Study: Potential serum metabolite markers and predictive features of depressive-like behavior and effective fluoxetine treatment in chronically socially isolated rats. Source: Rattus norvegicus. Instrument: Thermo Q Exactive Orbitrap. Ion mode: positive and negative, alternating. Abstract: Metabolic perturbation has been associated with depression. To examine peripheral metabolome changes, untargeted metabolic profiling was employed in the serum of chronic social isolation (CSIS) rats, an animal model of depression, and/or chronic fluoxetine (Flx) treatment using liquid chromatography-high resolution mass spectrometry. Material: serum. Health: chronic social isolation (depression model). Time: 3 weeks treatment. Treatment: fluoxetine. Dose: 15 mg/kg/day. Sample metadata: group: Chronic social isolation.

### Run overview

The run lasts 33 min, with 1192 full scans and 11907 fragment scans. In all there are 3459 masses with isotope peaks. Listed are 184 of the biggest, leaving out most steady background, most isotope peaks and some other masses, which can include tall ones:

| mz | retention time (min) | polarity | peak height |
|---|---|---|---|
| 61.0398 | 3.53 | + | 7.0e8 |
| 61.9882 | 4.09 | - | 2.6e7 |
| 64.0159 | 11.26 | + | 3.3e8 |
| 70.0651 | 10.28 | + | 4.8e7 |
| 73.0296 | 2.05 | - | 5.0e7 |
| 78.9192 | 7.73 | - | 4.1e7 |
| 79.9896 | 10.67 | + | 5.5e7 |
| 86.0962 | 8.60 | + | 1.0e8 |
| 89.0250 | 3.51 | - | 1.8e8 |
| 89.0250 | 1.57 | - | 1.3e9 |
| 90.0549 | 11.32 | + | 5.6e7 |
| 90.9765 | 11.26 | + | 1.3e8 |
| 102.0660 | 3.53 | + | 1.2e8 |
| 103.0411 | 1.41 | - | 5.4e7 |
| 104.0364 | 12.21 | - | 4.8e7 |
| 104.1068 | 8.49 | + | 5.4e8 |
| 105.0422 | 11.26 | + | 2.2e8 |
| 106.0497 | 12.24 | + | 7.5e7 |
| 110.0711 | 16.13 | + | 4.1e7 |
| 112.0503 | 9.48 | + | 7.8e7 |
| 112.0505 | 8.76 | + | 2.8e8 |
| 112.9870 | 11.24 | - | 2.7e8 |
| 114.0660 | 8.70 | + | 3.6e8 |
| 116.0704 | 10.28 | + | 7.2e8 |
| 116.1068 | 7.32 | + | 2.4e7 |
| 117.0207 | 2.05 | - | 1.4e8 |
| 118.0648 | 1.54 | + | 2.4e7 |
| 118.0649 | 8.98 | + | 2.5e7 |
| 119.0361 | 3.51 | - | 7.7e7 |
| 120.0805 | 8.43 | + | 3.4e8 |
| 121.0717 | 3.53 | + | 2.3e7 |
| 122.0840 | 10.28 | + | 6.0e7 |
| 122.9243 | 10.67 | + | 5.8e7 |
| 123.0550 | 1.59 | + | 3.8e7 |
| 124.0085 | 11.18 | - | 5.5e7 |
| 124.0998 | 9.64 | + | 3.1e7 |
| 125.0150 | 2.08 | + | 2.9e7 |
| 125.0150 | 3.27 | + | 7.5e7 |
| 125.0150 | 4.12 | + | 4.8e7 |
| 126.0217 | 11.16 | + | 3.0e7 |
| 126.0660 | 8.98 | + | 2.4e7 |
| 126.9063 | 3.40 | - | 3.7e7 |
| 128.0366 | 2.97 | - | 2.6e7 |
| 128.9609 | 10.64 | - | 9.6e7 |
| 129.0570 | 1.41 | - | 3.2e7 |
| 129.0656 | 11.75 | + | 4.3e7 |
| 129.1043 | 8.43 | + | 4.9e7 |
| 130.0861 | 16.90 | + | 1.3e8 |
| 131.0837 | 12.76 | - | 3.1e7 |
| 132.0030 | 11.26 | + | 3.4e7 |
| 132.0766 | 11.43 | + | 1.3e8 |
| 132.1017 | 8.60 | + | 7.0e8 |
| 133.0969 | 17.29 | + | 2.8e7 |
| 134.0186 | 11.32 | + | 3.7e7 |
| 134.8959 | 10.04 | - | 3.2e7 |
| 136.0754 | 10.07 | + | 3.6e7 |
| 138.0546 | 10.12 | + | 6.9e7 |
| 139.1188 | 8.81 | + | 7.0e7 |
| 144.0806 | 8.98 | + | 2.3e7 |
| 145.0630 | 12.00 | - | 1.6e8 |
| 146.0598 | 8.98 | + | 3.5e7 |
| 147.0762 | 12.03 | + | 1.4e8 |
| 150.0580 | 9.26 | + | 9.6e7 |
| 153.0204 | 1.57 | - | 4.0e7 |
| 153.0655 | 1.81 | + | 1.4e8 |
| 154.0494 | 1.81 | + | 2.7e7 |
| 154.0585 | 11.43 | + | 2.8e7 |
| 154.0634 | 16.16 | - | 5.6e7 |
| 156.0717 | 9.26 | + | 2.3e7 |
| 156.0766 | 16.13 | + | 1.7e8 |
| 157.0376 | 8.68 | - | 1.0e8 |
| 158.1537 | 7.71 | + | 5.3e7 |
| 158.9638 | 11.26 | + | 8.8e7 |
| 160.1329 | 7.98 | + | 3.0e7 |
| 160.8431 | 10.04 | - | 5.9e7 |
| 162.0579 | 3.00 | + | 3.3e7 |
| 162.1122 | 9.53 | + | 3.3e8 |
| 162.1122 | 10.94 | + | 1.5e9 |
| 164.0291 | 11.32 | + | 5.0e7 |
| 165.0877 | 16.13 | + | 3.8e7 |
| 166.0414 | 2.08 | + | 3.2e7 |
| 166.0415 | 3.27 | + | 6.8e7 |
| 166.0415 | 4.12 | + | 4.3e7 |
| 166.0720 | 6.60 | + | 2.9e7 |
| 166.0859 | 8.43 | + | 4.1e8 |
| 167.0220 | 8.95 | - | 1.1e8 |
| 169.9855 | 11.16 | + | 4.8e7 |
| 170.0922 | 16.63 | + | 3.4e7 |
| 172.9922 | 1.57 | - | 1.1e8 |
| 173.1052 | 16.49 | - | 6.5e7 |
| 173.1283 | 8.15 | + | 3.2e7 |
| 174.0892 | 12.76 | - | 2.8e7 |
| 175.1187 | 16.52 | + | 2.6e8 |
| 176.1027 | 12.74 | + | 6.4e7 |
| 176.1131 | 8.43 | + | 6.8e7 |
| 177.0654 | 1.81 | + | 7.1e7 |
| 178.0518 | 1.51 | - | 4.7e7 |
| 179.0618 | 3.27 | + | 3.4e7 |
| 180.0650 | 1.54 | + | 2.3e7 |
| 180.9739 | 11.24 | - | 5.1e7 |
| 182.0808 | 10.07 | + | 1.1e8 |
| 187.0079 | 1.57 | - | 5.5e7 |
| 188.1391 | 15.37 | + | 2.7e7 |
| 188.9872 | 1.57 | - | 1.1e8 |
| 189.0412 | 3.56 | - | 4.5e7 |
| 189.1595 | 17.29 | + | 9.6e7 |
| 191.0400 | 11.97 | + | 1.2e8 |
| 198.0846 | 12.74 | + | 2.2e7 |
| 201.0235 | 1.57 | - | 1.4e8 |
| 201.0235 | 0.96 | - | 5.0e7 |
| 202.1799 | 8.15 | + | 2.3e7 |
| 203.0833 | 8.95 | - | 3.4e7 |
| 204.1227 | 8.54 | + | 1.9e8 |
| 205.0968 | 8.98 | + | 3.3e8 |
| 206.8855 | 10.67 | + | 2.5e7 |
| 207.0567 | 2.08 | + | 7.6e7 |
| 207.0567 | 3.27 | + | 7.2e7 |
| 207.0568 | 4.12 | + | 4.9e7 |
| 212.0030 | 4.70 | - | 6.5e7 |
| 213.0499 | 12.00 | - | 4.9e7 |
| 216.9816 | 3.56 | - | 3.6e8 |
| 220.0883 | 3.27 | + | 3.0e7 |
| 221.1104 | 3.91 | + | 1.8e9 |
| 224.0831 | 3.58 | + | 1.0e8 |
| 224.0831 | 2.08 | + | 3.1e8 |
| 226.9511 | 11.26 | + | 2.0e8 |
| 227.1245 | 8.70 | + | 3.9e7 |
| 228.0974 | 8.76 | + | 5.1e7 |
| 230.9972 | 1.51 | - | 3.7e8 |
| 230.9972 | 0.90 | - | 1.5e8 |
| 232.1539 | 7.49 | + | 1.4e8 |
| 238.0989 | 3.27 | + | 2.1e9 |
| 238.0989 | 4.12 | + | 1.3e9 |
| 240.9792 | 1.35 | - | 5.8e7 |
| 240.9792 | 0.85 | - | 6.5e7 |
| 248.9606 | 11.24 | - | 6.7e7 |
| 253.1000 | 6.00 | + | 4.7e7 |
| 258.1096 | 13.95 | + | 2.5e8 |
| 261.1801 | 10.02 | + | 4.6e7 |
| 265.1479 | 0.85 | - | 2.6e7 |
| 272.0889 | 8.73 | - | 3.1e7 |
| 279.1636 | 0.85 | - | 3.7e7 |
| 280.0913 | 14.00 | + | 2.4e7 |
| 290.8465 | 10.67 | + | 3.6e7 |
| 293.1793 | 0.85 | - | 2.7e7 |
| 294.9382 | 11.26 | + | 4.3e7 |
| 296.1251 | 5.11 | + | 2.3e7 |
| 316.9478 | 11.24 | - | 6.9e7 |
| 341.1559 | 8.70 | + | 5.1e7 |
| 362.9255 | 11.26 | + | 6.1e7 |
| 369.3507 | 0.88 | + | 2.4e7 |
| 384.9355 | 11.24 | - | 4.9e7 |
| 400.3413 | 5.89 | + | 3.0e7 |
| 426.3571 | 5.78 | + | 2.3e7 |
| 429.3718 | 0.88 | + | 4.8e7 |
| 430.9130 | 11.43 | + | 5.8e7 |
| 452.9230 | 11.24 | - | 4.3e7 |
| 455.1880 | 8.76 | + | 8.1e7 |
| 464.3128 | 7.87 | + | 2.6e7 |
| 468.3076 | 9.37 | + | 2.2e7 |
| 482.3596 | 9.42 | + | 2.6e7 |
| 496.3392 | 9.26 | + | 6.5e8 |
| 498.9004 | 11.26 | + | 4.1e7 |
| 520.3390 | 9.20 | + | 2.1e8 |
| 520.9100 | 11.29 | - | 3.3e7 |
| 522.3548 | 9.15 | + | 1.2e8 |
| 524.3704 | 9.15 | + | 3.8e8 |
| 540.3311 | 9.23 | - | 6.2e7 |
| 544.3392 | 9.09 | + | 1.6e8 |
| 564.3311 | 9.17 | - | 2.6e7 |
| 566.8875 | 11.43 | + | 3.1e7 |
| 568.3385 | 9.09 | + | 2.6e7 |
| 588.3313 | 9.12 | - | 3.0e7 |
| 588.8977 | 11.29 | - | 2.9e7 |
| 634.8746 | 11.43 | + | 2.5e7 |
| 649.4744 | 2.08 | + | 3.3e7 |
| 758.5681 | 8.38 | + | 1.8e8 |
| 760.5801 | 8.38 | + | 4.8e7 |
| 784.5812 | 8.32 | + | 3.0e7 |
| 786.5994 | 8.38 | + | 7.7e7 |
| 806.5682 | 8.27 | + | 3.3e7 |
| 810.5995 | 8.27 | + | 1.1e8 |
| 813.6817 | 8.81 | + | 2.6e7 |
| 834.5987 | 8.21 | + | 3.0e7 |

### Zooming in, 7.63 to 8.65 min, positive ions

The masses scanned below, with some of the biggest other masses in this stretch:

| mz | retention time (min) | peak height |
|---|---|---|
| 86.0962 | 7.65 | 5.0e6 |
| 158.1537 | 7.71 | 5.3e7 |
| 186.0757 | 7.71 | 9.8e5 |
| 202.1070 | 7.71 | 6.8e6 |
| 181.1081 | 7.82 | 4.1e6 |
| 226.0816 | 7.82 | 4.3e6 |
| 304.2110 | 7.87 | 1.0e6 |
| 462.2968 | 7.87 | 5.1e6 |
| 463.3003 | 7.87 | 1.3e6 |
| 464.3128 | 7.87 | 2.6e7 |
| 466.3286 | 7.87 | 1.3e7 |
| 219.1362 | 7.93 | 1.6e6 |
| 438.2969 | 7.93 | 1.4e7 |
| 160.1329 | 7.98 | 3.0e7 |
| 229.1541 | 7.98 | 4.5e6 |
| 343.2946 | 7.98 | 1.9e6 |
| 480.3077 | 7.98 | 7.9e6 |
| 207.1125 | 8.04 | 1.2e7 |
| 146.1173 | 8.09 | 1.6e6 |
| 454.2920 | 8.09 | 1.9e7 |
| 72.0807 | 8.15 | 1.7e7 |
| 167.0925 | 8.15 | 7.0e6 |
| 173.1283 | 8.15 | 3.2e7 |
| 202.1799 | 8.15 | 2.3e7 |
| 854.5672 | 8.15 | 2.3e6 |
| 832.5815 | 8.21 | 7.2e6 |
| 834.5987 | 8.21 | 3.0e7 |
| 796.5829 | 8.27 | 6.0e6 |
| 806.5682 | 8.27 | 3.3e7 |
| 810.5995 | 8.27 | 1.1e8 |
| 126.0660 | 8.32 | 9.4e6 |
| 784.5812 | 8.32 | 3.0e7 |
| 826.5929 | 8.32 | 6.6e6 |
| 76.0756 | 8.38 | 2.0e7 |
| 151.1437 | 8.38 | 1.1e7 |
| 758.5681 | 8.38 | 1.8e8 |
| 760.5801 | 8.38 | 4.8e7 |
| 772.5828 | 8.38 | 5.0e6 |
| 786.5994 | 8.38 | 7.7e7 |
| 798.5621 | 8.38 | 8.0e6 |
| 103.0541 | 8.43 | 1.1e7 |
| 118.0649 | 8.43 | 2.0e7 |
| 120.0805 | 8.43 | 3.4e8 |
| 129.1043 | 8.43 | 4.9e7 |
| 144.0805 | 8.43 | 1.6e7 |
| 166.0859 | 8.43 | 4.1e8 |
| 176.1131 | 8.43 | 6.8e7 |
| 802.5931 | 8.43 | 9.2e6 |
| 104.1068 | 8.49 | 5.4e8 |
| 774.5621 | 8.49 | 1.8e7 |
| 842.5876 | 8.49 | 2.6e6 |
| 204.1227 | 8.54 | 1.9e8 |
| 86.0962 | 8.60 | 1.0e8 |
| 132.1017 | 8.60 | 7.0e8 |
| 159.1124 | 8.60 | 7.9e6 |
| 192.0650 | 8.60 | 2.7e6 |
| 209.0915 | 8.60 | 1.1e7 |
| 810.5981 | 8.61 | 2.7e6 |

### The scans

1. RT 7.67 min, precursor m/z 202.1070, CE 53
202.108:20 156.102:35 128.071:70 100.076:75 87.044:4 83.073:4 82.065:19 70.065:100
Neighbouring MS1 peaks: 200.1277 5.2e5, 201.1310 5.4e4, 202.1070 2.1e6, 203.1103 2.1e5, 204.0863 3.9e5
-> The ion is C9H16NO4+. Estimated probability 1.00. Class: Carboxylic acids and derivatives.

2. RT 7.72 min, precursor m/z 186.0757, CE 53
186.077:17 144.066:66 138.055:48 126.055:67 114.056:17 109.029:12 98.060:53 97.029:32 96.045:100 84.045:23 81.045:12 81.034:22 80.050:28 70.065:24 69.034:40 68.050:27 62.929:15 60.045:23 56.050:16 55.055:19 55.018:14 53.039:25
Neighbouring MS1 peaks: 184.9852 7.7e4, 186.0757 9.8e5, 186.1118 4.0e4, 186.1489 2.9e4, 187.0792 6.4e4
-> Assigned product ions: 144.066 C6H10NO3+, 126.055 C6H8NO2+, 96.045 C5H6NO+. The ion is C8H12NO4+. Estimated probability 1.00.

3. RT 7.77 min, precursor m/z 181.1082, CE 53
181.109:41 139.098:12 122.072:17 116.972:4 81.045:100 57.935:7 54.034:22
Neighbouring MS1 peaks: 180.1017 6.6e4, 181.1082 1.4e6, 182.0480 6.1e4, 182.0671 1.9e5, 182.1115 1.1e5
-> Fragment formulas: 122.072 C6H8N3+, 81.045 C4H5N2+, 54.034 C3H4N+. The ion is C8H13N4O+. Estimated probability 0.99. Class: Diazines.

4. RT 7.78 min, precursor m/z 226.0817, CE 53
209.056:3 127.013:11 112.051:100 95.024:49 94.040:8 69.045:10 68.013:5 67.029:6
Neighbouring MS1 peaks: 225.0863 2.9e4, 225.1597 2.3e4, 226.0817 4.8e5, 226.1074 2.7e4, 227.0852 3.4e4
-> Fragments: 112.051 C4H6N3O+, 95.024 C4H3N2O+, 69.045 C3H5N2+. The ion is C9H12N3O4+. Estimated probability 1.00. Class: Diazines.
Ranked candidates for C9H11N3O4 [M+H]+: 3'-deoxy-3',4'-didehydro-cytidine, Nc1ccn(C2OC(CO)=CC2O)c(=O)n1 16%; Ancitabine, N=c1ccn2c(n1)OC1C(O)C(CO)OC12 15%; Nc1ccn(C2CC(O)C(C=O)O2)c(=O)n1 11%; something else 58%

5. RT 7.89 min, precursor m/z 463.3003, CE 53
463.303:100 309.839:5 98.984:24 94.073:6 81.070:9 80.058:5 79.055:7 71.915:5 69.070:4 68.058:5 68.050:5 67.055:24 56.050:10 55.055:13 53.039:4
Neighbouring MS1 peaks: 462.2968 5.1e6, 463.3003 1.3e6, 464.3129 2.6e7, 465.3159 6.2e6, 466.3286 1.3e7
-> Tentative composition C22H43N2O8+. Another ion of the same compound would help confirm this. Estimated probability 0.82.

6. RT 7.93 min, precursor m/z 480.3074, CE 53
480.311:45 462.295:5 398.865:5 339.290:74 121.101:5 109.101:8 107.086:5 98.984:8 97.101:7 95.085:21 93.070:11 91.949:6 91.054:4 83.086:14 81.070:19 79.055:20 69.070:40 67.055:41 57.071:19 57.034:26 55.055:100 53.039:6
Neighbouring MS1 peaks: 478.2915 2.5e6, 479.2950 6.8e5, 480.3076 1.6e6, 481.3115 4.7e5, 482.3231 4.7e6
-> Fragment formulas: 339.290 C21H39O3+, 67.055 C5H7+, 55.055 C4H7+. Lipid: LPE 18:1 (C23H46NO7P, [M+H]+).

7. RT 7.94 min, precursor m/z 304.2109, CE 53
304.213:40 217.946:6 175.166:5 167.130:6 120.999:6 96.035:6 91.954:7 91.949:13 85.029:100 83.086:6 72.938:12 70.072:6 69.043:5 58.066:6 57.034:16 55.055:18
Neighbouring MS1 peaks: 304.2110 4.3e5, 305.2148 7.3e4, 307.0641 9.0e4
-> Tentative composition C15H30NO5+. Estimated probability 0.88.

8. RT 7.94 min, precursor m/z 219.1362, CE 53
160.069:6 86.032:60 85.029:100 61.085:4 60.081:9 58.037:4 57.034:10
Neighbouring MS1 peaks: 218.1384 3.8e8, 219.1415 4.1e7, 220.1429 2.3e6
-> No confident formula. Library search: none. The spectrum may be mixed.

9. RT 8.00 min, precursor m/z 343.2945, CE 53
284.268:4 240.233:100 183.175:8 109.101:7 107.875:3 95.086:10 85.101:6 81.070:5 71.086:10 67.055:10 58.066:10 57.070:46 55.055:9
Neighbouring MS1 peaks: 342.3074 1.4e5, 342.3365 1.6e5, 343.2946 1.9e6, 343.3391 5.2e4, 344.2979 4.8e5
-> Fragments: 240.233 C15H30NO+, 95.086 C7H11+, 71.086 C5H11+, 57.070 C4H9+. [M+H]+ of Lauramidopropyl betaine (C19H38N2O3); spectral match. CCCCCCCCCCCC(=O)NCCC[N+](C)(C)CC(=O)[O-] Chain, branch and double-bond positions are not determined. Belongs to Organic acids and derivatives > Carboxylic acids and derivatives.

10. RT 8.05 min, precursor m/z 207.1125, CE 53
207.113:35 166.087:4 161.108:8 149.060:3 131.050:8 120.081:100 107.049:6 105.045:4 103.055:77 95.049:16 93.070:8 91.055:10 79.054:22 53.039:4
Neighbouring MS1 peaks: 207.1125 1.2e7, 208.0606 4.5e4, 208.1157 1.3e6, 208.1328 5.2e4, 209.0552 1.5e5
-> Ion C11H15N2O2+, likely [M+H]+ of C11H14N2O2; structure open. Estimated probability 1.00. Class: Carboxylic acids and derivatives.
Ranked candidates for C11H14N2O2 [M+H]+: CC(N)=NC(Cc1ccccc1)C(=O)O (in silico) 17%; something else 83%

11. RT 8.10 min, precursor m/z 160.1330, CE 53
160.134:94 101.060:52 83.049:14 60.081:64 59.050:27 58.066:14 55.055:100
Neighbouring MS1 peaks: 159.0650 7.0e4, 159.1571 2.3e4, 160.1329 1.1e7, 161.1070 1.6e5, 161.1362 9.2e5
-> Fragments: 60.081 C3H10N+, 55.055 C4H7+. The ion is C8H18NO2+. Estimated probability 1.00.

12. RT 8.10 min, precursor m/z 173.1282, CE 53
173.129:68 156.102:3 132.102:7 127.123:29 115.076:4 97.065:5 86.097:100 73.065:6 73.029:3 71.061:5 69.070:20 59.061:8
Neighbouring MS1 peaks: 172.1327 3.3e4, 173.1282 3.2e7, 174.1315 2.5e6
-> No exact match. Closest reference: 2-methyl-2-(piperidin-1-yl)propanoic acid, CC(C)(C(=O)O)N1CCCCC1 ([M+H]+ 172.1332), shifted by +0.9952 (+N -CH). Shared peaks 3, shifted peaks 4. Ion C8H17N2O2+, neutral C8H16N2O2. Treat the relationship as a lead only.

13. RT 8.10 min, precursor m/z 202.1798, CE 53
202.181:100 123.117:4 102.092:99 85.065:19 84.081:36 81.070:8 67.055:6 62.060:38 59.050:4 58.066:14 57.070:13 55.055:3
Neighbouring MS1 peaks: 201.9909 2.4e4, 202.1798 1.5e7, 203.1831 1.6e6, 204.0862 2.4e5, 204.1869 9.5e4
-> [M+H]+ of 4-Hydroxy-1-(2-hydroxyethyl)-2,2,6,6-tetramethylpiperidine (C11H23NO2); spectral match. CC1(C)CC(O)CC(C)(C)N1CCO

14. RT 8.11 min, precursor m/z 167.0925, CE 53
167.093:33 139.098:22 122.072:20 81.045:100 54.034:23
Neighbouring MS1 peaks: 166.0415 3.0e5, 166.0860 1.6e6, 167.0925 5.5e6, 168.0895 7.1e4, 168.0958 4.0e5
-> Fragment formulas: 139.098 C6H11N4+, 81.045 C4H5N2+, 54.034 C3H4N+. The ion is C7H11N4O+. Estimated probability 0.99. Class: Diazines.

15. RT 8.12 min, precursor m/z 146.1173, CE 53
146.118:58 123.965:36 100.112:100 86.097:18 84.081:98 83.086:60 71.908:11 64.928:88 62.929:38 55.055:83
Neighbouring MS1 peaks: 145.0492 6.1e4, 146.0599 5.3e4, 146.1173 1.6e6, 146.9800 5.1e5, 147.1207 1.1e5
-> Peaks explained: 100.112 C6H14N+, 84.081 C5H10N+, 55.055 C4H7+. The ion is C7H16NO2+. Estimated probability 1.00. Class: Carboxylic acids and derivatives.

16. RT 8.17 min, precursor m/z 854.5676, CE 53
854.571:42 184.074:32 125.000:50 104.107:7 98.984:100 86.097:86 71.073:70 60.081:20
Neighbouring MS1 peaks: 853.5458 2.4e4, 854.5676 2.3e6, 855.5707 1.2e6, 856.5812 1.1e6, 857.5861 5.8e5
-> Assigned ions: 98.984 H4O4P+, 86.097 C5H12N+. [M+H]+ of PC 42:10, C50H80NO8P. Estimated probability 0.94.

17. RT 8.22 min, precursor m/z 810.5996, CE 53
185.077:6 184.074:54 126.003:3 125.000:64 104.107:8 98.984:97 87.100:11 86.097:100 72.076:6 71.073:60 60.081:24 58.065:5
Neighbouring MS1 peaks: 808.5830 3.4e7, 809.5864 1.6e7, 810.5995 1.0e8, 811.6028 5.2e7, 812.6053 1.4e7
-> Assigned ions: 184.074 C5H15NO4P+, 125.000 C2H6O4P+, 104.107 C5H14NO+, 98.984 H4O4P+, 86.097 C5H12N+, 60.081 C3H10N+. phosphatidylcholine; PC 38:4; C46H84NO8P; [M+H]+. Sum composition; the individual chains are not resolved.

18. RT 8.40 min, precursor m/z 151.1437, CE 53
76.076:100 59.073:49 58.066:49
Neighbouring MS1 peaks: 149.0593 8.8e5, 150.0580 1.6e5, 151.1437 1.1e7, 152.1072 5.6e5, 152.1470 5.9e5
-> Assigned ions: 76.076 C3H10NO+, 58.066 C3H8N+. The ion is C6H19N2O2+. Estimated probability 1.00. Class: Organonitrogen compounds.

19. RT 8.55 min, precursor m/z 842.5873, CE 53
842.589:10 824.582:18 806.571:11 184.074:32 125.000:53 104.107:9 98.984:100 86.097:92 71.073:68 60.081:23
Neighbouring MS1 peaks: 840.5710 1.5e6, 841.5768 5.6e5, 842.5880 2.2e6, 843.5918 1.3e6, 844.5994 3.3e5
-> Neutral losses: H2O to 824.582, 2 H2O to 806.571. No confident formula. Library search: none.

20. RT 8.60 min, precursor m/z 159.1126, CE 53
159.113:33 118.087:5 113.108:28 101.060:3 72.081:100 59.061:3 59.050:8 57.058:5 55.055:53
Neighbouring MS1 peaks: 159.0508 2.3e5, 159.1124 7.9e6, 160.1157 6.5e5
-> Ion C7H15N2O2+, likely [M+H]+ of C7H14N2O2; structure open. Estimated probability 0.99. Class: Carboxylic acids and derivatives.
Ranked candidates for C7H14N2O2 [M+H]+: C=C(N)NC(C(=O)O)C(C)C (in silico) 22%; something else 78%

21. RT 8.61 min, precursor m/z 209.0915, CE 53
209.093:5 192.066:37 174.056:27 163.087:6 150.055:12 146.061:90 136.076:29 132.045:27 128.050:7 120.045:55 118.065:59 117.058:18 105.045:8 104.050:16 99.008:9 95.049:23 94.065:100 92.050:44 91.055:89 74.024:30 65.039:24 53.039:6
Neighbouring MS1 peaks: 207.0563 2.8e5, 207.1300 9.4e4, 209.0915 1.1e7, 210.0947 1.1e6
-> Neutral formula C10H12N2O3 ([M+H]+); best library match Kynurenine, SMILES Nc1ccccc1C(=O)CC(N)C(=O)O. Compound class: Organic oxygen compounds / Organooxygen compounds.

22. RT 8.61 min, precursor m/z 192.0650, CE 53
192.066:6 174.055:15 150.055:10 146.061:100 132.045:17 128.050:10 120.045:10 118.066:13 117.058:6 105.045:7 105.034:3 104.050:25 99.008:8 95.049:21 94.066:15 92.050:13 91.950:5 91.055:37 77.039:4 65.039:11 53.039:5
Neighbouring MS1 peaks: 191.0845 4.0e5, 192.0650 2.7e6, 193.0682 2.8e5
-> Elutes with scan 21, and together they fit one molecule, C10H12N2O3, as [M+H]+ there and [M+H-NH3]+ here. So this ion is probably C10H10NO3+.

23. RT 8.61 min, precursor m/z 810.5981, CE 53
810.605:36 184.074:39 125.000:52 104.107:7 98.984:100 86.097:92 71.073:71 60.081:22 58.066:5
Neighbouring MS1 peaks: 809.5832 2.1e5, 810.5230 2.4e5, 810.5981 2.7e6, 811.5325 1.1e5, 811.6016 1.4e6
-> [M+H]+ of PC 38:4, C46H84NO8P. Estimated probability 0.97.

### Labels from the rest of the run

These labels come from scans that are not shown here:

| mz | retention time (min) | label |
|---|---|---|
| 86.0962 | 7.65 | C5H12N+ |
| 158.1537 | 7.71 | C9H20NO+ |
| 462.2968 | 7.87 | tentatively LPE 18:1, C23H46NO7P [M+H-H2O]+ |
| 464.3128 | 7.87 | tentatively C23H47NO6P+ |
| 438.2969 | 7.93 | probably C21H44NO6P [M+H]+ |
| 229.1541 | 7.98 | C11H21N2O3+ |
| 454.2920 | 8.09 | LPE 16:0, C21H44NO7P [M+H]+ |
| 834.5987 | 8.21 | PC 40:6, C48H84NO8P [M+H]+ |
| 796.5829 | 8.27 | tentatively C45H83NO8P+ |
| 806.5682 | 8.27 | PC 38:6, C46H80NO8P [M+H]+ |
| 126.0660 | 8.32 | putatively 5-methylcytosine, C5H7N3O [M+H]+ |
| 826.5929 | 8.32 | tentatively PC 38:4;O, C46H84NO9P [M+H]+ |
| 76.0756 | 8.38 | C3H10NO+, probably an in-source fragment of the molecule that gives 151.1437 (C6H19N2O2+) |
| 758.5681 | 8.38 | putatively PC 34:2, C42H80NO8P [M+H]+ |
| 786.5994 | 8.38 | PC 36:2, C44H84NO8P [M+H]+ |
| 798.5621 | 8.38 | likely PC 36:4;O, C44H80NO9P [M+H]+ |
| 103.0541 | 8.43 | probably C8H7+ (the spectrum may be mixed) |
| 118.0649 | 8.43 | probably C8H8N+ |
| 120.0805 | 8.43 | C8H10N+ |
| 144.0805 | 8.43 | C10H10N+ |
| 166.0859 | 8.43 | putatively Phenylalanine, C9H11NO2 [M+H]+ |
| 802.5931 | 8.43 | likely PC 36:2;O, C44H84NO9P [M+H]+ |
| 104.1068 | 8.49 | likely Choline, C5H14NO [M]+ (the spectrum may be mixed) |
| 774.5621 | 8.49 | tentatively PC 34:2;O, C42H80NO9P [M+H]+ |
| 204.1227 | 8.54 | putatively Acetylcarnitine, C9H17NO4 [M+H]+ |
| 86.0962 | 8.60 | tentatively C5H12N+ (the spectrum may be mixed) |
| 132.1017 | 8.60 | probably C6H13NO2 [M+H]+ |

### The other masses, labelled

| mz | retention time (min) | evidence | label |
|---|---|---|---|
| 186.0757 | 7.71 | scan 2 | C8H12NO4+ |
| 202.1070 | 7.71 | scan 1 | C9H16NO4+ |
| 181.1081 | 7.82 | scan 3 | C8H13N4O+ |
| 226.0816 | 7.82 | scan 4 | C9H12N3O4+ |
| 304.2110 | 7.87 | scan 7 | tentatively C15H30NO5+ |
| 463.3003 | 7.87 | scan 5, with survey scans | probably an isotope peak of 462.2968, and not the ion that its scan alone suggests |
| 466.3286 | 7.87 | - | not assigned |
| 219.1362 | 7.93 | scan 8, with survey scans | probably an isotope peak of 218.1384 |
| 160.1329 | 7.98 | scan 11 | C8H18NO2+ |
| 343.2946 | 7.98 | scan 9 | putatively Lauramidopropyl betaine or an isomer, C19H38N2O3 [M+H]+, usually a lab contaminant |
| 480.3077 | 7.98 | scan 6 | LPE 18:1, C23H46NO7P [M+H]+ |
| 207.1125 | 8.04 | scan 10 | probably C11H14N2O2 [M+H]+ |
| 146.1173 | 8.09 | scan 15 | C7H16NO2+ |
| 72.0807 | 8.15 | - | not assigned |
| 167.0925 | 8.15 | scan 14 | C7H11N4O+ |
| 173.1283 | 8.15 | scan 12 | probably C8H16N2O2 [M+H]+ |
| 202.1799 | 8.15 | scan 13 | putatively 4-Hydroxy-1-(2-hydroxyethyl)-2,2,6,6-tetramethylpiperidine, C11H23NO2 [M+H]+, usually a lab contaminant |
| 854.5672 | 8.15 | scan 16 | PC 42:10, C50H80NO8P [M+H]+ |
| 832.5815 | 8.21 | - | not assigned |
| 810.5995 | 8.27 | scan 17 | PC 38:4, C46H84NO8P [M+H]+ |
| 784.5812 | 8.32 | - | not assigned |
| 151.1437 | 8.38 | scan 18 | C6H19N2O2+ |
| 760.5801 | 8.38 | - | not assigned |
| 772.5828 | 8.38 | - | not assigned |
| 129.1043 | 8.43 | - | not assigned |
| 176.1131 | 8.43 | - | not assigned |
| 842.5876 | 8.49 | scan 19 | not assigned |
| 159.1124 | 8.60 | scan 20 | probably C7H14N2O2 [M+H]+ |
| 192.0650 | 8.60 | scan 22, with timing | probably [M+H-NH3]+ of the molecule that gives 209.0915 (putatively Kynurenine) |
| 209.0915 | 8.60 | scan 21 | putatively Kynurenine, C10H12N2O3 [M+H]+ |
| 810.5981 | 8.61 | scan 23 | PC 38:4, C46H84NO8P [M+H]+ |

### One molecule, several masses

- At 8.60 min, 2 masses probably come from one molecule, putatively Kynurenine (C10H12N2O3): 209.0915 [M+H]+ and 192.0650 [M+H-NH3]+.